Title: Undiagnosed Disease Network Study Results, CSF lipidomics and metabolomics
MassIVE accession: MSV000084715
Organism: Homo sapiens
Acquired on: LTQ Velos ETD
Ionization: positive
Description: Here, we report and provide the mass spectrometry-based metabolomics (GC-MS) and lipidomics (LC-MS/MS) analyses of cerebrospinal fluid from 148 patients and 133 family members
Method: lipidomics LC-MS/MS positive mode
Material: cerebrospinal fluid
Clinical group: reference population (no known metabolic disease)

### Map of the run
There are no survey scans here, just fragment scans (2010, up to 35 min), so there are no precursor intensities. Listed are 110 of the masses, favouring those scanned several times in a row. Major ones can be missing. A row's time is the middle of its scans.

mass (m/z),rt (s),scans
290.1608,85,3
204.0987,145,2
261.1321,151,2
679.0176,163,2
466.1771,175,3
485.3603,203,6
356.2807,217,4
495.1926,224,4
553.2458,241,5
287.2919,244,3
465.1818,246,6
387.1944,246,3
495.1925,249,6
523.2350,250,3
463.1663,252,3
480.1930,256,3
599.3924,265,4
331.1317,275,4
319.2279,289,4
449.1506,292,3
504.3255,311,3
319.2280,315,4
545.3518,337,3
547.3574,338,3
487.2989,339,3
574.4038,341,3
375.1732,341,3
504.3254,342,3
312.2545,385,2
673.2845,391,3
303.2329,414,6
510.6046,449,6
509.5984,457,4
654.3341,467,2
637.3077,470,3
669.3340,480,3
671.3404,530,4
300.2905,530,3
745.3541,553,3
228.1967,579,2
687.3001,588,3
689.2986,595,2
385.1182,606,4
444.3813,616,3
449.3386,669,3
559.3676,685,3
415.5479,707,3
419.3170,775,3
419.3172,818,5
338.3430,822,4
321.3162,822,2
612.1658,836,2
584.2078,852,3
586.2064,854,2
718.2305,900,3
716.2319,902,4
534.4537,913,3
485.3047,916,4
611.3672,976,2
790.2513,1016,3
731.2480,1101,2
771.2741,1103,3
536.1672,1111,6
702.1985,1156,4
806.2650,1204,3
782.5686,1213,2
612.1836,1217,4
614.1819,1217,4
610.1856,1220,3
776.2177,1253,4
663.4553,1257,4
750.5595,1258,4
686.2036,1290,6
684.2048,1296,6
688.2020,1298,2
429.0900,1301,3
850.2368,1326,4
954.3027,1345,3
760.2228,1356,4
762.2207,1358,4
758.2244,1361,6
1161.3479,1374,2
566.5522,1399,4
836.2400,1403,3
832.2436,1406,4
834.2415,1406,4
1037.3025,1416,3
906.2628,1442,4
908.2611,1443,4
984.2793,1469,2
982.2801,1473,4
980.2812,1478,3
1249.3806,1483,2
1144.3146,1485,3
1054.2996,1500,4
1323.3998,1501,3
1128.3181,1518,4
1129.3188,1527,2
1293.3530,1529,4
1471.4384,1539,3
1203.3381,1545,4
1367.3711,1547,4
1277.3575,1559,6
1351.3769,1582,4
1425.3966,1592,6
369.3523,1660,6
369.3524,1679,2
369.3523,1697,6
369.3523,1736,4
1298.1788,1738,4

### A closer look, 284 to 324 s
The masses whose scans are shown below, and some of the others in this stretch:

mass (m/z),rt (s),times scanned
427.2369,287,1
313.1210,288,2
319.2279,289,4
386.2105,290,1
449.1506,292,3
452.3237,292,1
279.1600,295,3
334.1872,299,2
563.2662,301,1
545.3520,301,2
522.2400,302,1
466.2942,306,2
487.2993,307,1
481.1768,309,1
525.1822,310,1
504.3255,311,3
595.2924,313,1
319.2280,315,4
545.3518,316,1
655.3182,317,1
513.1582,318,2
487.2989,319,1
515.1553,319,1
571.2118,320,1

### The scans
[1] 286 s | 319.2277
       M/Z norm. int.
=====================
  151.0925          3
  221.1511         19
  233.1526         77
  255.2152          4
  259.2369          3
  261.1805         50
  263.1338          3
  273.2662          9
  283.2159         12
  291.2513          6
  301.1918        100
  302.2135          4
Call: The ion is C20H31O3+. A better scan would help confirm this. Some main peaks are unassigned, so the spectrum may be mixed.

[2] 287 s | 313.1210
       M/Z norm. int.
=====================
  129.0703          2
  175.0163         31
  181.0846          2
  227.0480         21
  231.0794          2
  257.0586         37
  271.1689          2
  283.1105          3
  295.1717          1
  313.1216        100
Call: Precursor loses C4H8 to 257.0586. Ranked ion formulas (unconfirmed): C15H22O5P+, score 0.70. The first would be C15H21O5P as [M+H]+. Assuming C15H22O5P+: assigned ions: 283.1105 C14H20O4P+, 257.0586 C11H14O5P+, 231.0794 C10H16O4P+, 227.0480 C10H12O4P+, 175.0163 C6H8O4P+, 129.0703 C10H9+. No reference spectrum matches.

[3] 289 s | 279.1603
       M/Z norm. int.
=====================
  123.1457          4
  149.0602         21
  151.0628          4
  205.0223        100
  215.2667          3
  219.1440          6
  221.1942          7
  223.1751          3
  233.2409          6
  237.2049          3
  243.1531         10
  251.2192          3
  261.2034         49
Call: The ion is C16H23O4+. A better scan would help confirm this. Some main peaks are unassigned, so the spectrum may be mixed.

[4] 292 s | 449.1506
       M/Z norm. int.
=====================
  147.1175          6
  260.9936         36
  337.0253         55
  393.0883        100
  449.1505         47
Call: Precursor loses C4H8 to 393.0883. Low-mass fragments fit 147.1175 C11H15+. Formula: undetermined. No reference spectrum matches.

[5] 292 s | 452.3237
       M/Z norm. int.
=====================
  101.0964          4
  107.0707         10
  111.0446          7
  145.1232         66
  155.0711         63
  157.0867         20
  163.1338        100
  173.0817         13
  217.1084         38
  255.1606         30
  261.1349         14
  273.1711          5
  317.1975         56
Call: [M+NH4]+ of C22H42O8, probably Bis[2-(2-butoxyethoxy)ethyl] hexandioate, CCCCOCCOCCOC(=O)CCCCC(=O)OCCOCCOCCCC. Estimated probability 0.72.
Structure candidates for C22H42O8 [M+NH4]+, most likely first:
Bis[2-(2-butoxyethoxy)ethyl] hexandioate, CCCCOCCOCCOC(=O)CCCCC(=O)OCCOCCOCCCC, p=0.72
bis[2-[2-(2-methylpropoxy)ethoxy]ethyl] hexanedioate, CC(C)COCCOCCOC(=O)CCCCC(=O)OCCOCCOCC(C)C, p=0.07
bis[2-(2-butoxyethoxy)ethyl] 3-methylpentanedioate, CCCCOCCOCCOC(=O)CC(C)CC(=O)OCCOCCOCCCC, p=0.03
none of these, p=0.18
Assigned peaks:
217.1084: C10H17O5+
173.0817: C8H13O4+
163.1338: C8H19O3+
157.0867: C8H13O3+
155.0711: C8H11O3+
145.1232: C8H17O2+
111.0446: C6H7O2+
107.0707: C4H11O3+

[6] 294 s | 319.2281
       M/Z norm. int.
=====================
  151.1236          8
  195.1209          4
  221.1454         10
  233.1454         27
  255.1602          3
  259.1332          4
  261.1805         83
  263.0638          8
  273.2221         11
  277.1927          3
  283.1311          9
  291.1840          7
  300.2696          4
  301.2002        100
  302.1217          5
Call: Tentative composition C20H31O3+. Some main peaks are unassigned, so the spectrum may be mixed.

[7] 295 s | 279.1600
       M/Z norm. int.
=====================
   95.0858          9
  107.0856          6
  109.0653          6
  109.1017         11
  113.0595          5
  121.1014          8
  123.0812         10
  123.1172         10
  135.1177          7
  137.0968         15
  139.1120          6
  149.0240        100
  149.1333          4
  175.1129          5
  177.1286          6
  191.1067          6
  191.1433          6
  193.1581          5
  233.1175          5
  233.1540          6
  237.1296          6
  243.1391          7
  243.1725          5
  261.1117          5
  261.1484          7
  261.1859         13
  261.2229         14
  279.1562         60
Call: Likely formula C16H22O4 ([M+H]+, ion C16H23O4+). Estimated probability 1.00. Likely class: Benzene and substituted derivatives.
Structure candidates for C16H22O4 [M+H]+, most likely first:
Dibutyl phthalate, CCCCOC(=O)c1ccccc1C(=O)OCCCC, p=0.15
Octyl hydrogen phthalate, CCCCCCCCOC(=O)c1ccccc1C(=O)O, p=0.04
none of these, p=0.81
Assigned peaks:
279.1562: C16H23O4+ precursor
261.1484: C16H21O3+
243.1391: C16H19O2+
233.1540: C15H21O2+
233.1175: C14H17O3+
193.1581: C13H21O+
191.1433: C13H19O+
191.1067: C12H15O2+
177.1286: C12H17O+
175.1129: C12H15O+
149.1333: C11H17+
149.0240: C8H5O3+
139.1120: C9H15O+
137.0968: C9H13O+
135.1177: C10H15+
123.1172: C9H15+
123.0812: C8H11O+
121.1014: C9H13+
113.0595: C6H9O2+
109.1017: C8H13+
109.0653: C7H9O+
107.0856: C8H11+
95.0858: C7H11+

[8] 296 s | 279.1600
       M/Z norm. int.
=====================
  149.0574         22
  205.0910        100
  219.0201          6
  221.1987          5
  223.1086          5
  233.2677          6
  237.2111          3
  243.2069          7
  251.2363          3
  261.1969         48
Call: The ion is C16H23O4+. A better scan would help confirm this. Some main peaks are unassigned, so the spectrum may be mixed.

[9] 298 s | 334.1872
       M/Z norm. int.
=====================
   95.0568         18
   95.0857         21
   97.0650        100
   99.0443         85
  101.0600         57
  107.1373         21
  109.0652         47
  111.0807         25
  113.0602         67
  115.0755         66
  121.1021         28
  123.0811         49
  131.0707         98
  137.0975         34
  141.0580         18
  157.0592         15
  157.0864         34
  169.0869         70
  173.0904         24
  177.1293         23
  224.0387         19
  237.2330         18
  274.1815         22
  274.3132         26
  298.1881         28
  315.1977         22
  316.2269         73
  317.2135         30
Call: Tentative composition C15H28NO7+. The call may need more than this one scan. Estimated probability 0.81.
Assigned peaks:
169.0869: C9H13O3+
157.0864: C8H13O3+
131.0707: C6H11O3+
123.0811: C8H11O+
121.1021: C9H13+
115.0755: C6H11O2+
113.0602: C6H9O2+
111.0807: C7H11O+
109.0652: C7H9O+
101.0600: C5H9O2+
99.0443: C5H7O2+
97.0650: C6H9O+
95.0857: C7H11+

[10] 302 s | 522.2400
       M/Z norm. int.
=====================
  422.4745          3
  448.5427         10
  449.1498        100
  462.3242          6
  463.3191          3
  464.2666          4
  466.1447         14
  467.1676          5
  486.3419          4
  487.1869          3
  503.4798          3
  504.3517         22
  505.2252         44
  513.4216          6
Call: Tentative composition C32H32N3O4+. Estimated probability 0.69.
Assigned peaks:
449.1498: C28H21N2O4+

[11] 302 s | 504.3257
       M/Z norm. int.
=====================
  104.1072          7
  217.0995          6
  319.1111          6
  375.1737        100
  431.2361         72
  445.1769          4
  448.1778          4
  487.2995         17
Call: Tentative composition C29H47NO4P+. Estimated probability 0.59.
Structure candidates for C29H43O4P [M+NH4]+, most likely first:
CC(C)(C)c1cc2c(c(C(C)(C)C)c1)OP(=O)(O)Oc1c(cc(C(C)(C)C)cc1C(C)(C)C)C2, p=0.47
none of these, p=0.53
Assigned peaks:
487.2995: C29H44O4P+
431.2361: C25H36O4P+
375.1737: C21H28O4P+
319.1111: C17H20O4P+
217.0995: C10H18O3P+

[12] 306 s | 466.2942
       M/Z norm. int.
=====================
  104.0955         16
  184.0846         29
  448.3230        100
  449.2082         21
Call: The ion is C22H45NO7P+. A better scan would help confirm this. Some main peaks are unassigned, so the spectrum may be mixed.

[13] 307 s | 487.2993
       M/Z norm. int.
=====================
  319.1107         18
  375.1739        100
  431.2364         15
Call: Tentatively CC(C)(C)c1cc2c(c(C(C)(C)C)c1)OP(=O)(O)Oc1c(cc(C(C)(C)C)cc1C(C)(C)C)C2 (C29H43O4P, [M+H]+). Estimated probability 0.54. Likely class: Organic phosphoric acids and derivatives.
Structure candidates for C29H43O4P [M+H]+, most likely first:
CC(C)(C)c1cc2c(c(C(C)(C)C)c1)OP(=O)(O)Oc1c(cc(C(C)(C)C)cc1C(C)(C)C)C2, p=0.54
CC(C)(C)c1ccc2c(C(C)(C)C)c1Cc1c(C(C)(C)C)ccc(c1C(C)(C)C)OP(=O)(O)O2, p=0.04
COP1(=O)Oc2c(cc(C(C)(C)C)cc2C(C)(C)C)-c2cc(C(C)(C)C)cc(C(C)(C)C)c2O1, p=0.04
CC(C)(C)c1cc2c(c(C(C)(C)C)c1)Cc1c(cc(C(C)(C)C)cc1C(C)(C)C)OP(=O)(O)O2, p=0.04
none of these, p=0.34
Assigned peaks:
431.2364: C25H36O4P+
375.1739: C21H28O4P+
319.1107: C17H20O4P+

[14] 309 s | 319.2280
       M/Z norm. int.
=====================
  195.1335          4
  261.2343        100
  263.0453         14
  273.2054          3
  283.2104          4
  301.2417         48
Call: The ion is C20H31O3+. A better scan would help confirm this. Some main peaks are unassigned, so the spectrum may be mixed.

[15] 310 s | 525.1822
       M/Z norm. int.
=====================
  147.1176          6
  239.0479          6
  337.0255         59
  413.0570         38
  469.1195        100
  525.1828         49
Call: Tentative composition C25H35O8P2+. Estimated probability 0.67.
Structure candidates for C25H34O8P2 [M+H]+, most likely first:
CC(C)(C)c1ccc(OP2(=O)OCC3(COP(=O)(Oc4ccccc4)OC3)CO2)c(C(C)(C)C)c1 (in silico), p=0.13
none of these, p=0.87
Assigned peaks:
525.1828: C25H35O8P2+ precursor
469.1195: C21H27O8P2+
413.0570: C17H19O8P2+
337.0255: C11H15O8P2+
239.0479: C11H12O4P+
147.1176: C11H15+

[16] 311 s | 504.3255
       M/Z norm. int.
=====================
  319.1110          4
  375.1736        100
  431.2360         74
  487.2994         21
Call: Elutes with scan 13, and the two masses fit one molecule, C29H43O4P, as [M+H]+ there and [M+NH4]+ here. That would make the ion C29H47NO4P+.
Structure candidates for C29H43O4P [M+NH4]+, most likely first:
CC(C)(C)c1cc2c(c(C(C)(C)C)c1)OP(=O)(O)Oc1c(cc(C(C)(C)C)cc1C(C)(C)C)C2, p=0.47
none of these, p=0.53
Assigned peaks:
487.2994: C29H44O4P+
431.2360: C25H36O4P+
375.1736: C21H28O4P+
319.1110: C17H20O4P+

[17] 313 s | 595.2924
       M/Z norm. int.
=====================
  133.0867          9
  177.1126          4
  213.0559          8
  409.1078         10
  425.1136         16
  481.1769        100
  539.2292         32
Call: Precursor loses C4H8 to 539.2292. Low-mass fragments fit 133.0867 C6H13O3+. Formula: undetermined. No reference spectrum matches.

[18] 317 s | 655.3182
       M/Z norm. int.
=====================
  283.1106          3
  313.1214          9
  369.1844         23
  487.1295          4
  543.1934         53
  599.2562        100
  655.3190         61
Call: Precursor loses C4H8 to 599.2562. Ranked ion formulas (unconfirmed): C33H53O9P2+, score 0.16. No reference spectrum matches.

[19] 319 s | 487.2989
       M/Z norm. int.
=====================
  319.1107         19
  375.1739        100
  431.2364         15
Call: Tentatively CC(C)(C)c1cc2c(c(C(C)(C)C)c1)OP(=O)(O)Oc1c(cc(C(C)(C)C)cc1C(C)(C)C)C2 (C29H43O4P, [M+H]+). Estimated probability 0.54. Likely class: Organic phosphoric acids and derivatives.
Structure candidates for C29H43O4P [M+H]+, most likely first:
CC(C)(C)c1cc2c(c(C(C)(C)C)c1)OP(=O)(O)Oc1c(cc(C(C)(C)C)cc1C(C)(C)C)C2, p=0.54
CC(C)(C)c1ccc2c(C(C)(C)C)c1Cc1c(C(C)(C)C)ccc(c1C(C)(C)C)OP(=O)(O)O2, p=0.04
COP1(=O)Oc2c(cc(C(C)(C)C)cc2C(C)(C)C)-c2cc(C(C)(C)C)cc(C(C)(C)C)c2O1, p=0.04
CC(C)(C)c1cc2c(c(C(C)(C)C)c1)Cc1c(cc(C(C)(C)C)cc1C(C)(C)C)OP(=O)(O)O2, p=0.04
none of these, p=0.34
Assigned peaks:
431.2364: C25H36O4P+
375.1739: C21H28O4P+
319.1107: C17H20O4P+

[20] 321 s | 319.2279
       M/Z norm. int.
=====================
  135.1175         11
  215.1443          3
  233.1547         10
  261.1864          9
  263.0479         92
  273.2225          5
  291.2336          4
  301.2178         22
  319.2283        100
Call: The ion is C20H31O3+.

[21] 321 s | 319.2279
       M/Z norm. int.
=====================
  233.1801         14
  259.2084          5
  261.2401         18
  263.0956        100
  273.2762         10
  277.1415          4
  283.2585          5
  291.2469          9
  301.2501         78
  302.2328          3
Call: The ion is C20H31O3+. A better scan would help confirm this. Some main peaks are unassigned, so the spectrum may be mixed.

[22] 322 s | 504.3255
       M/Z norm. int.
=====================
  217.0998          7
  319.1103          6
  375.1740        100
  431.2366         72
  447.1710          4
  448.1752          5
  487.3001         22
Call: This mass peaks at the same time as that of scan 13, and together they fit one molecule, C29H43O4P, as [M+H]+ there and [M+NH4]+ here. So this ion is probably C29H47NO4P+.
Structure candidates for C29H43O4P [M+NH4]+, most likely first:
CC(C)(C)c1cc2c(c(C(C)(C)C)c1)OP(=O)(O)Oc1c(cc(C(C)(C)C)cc1C(C)(C)C)C2, p=0.47
none of these, p=0.53
Assigned peaks:
487.3001: C29H44O4P+
431.2366: C25H36O4P+
375.1740: C21H28O4P+
319.1103: C17H20O4P+
217.0998: C10H18O3P+

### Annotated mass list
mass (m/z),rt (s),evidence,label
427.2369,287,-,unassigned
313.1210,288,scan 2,unassigned
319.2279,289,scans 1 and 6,probably C20H31O3+ (the spectrum may be mixed)
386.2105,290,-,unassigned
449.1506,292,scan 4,unassigned
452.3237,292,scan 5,"likely Bis[2-(2-butoxyethoxy)ethyl] hexandioate, C22H42O8 [M+NH4]+, usually a lab contaminant"
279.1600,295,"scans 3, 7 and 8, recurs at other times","probably C16H22O4 [M+H]+ (perhaps background, or a peak's tail)"
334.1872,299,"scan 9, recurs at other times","tentatively C15H28NO7+ (perhaps background, or a peak's tail)"
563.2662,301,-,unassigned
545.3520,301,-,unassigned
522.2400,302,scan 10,tentatively C32H32N3O4+
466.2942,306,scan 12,probably C22H45NO7P+ (the spectrum may be mixed)
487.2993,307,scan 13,"tentatively CC(C)(C)c1cc2c(c(C(C)(C)C)c1)OP(=O)(O)Oc1c(cc(C(C)(C)C)cc1C(C)(C)C)C2, C29H43O4P [M+H]+, usually a lab contaminant"
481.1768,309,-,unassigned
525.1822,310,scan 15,tentatively C25H35O8P2+
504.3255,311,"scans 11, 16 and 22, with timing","probably [M+NH4]+ of the molecule that gives 487.2993 (C29H43O4P), usually a lab contaminant"
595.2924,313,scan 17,unassigned
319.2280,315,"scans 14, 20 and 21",probably C20H31O3+ (the spectrum may be mixed)
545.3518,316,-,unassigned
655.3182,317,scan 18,unassigned
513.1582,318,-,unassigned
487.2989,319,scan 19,"tentatively CC(C)(C)c1cc2c(c(C(C)(C)C)c1)OP(=O)(O)Oc1c(cc(C(C)(C)C)cc1C(C)(C)C)C2, C29H43O4P [M+H]+, usually a lab contaminant"
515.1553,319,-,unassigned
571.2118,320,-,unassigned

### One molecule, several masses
- At 307 s, 2 masses probably come from one molecule, tentatively CC(C)(C)c1cc2c(c(C(C)(C)C)c1)OP(=O)(O)Oc1c(cc(C(C)(C)C)cc1C(C)(C)C)C2 (C29H43O4P), usually a lab contaminant: 487.2993 [M+H]+ and 504.3255 [M+NH4]+.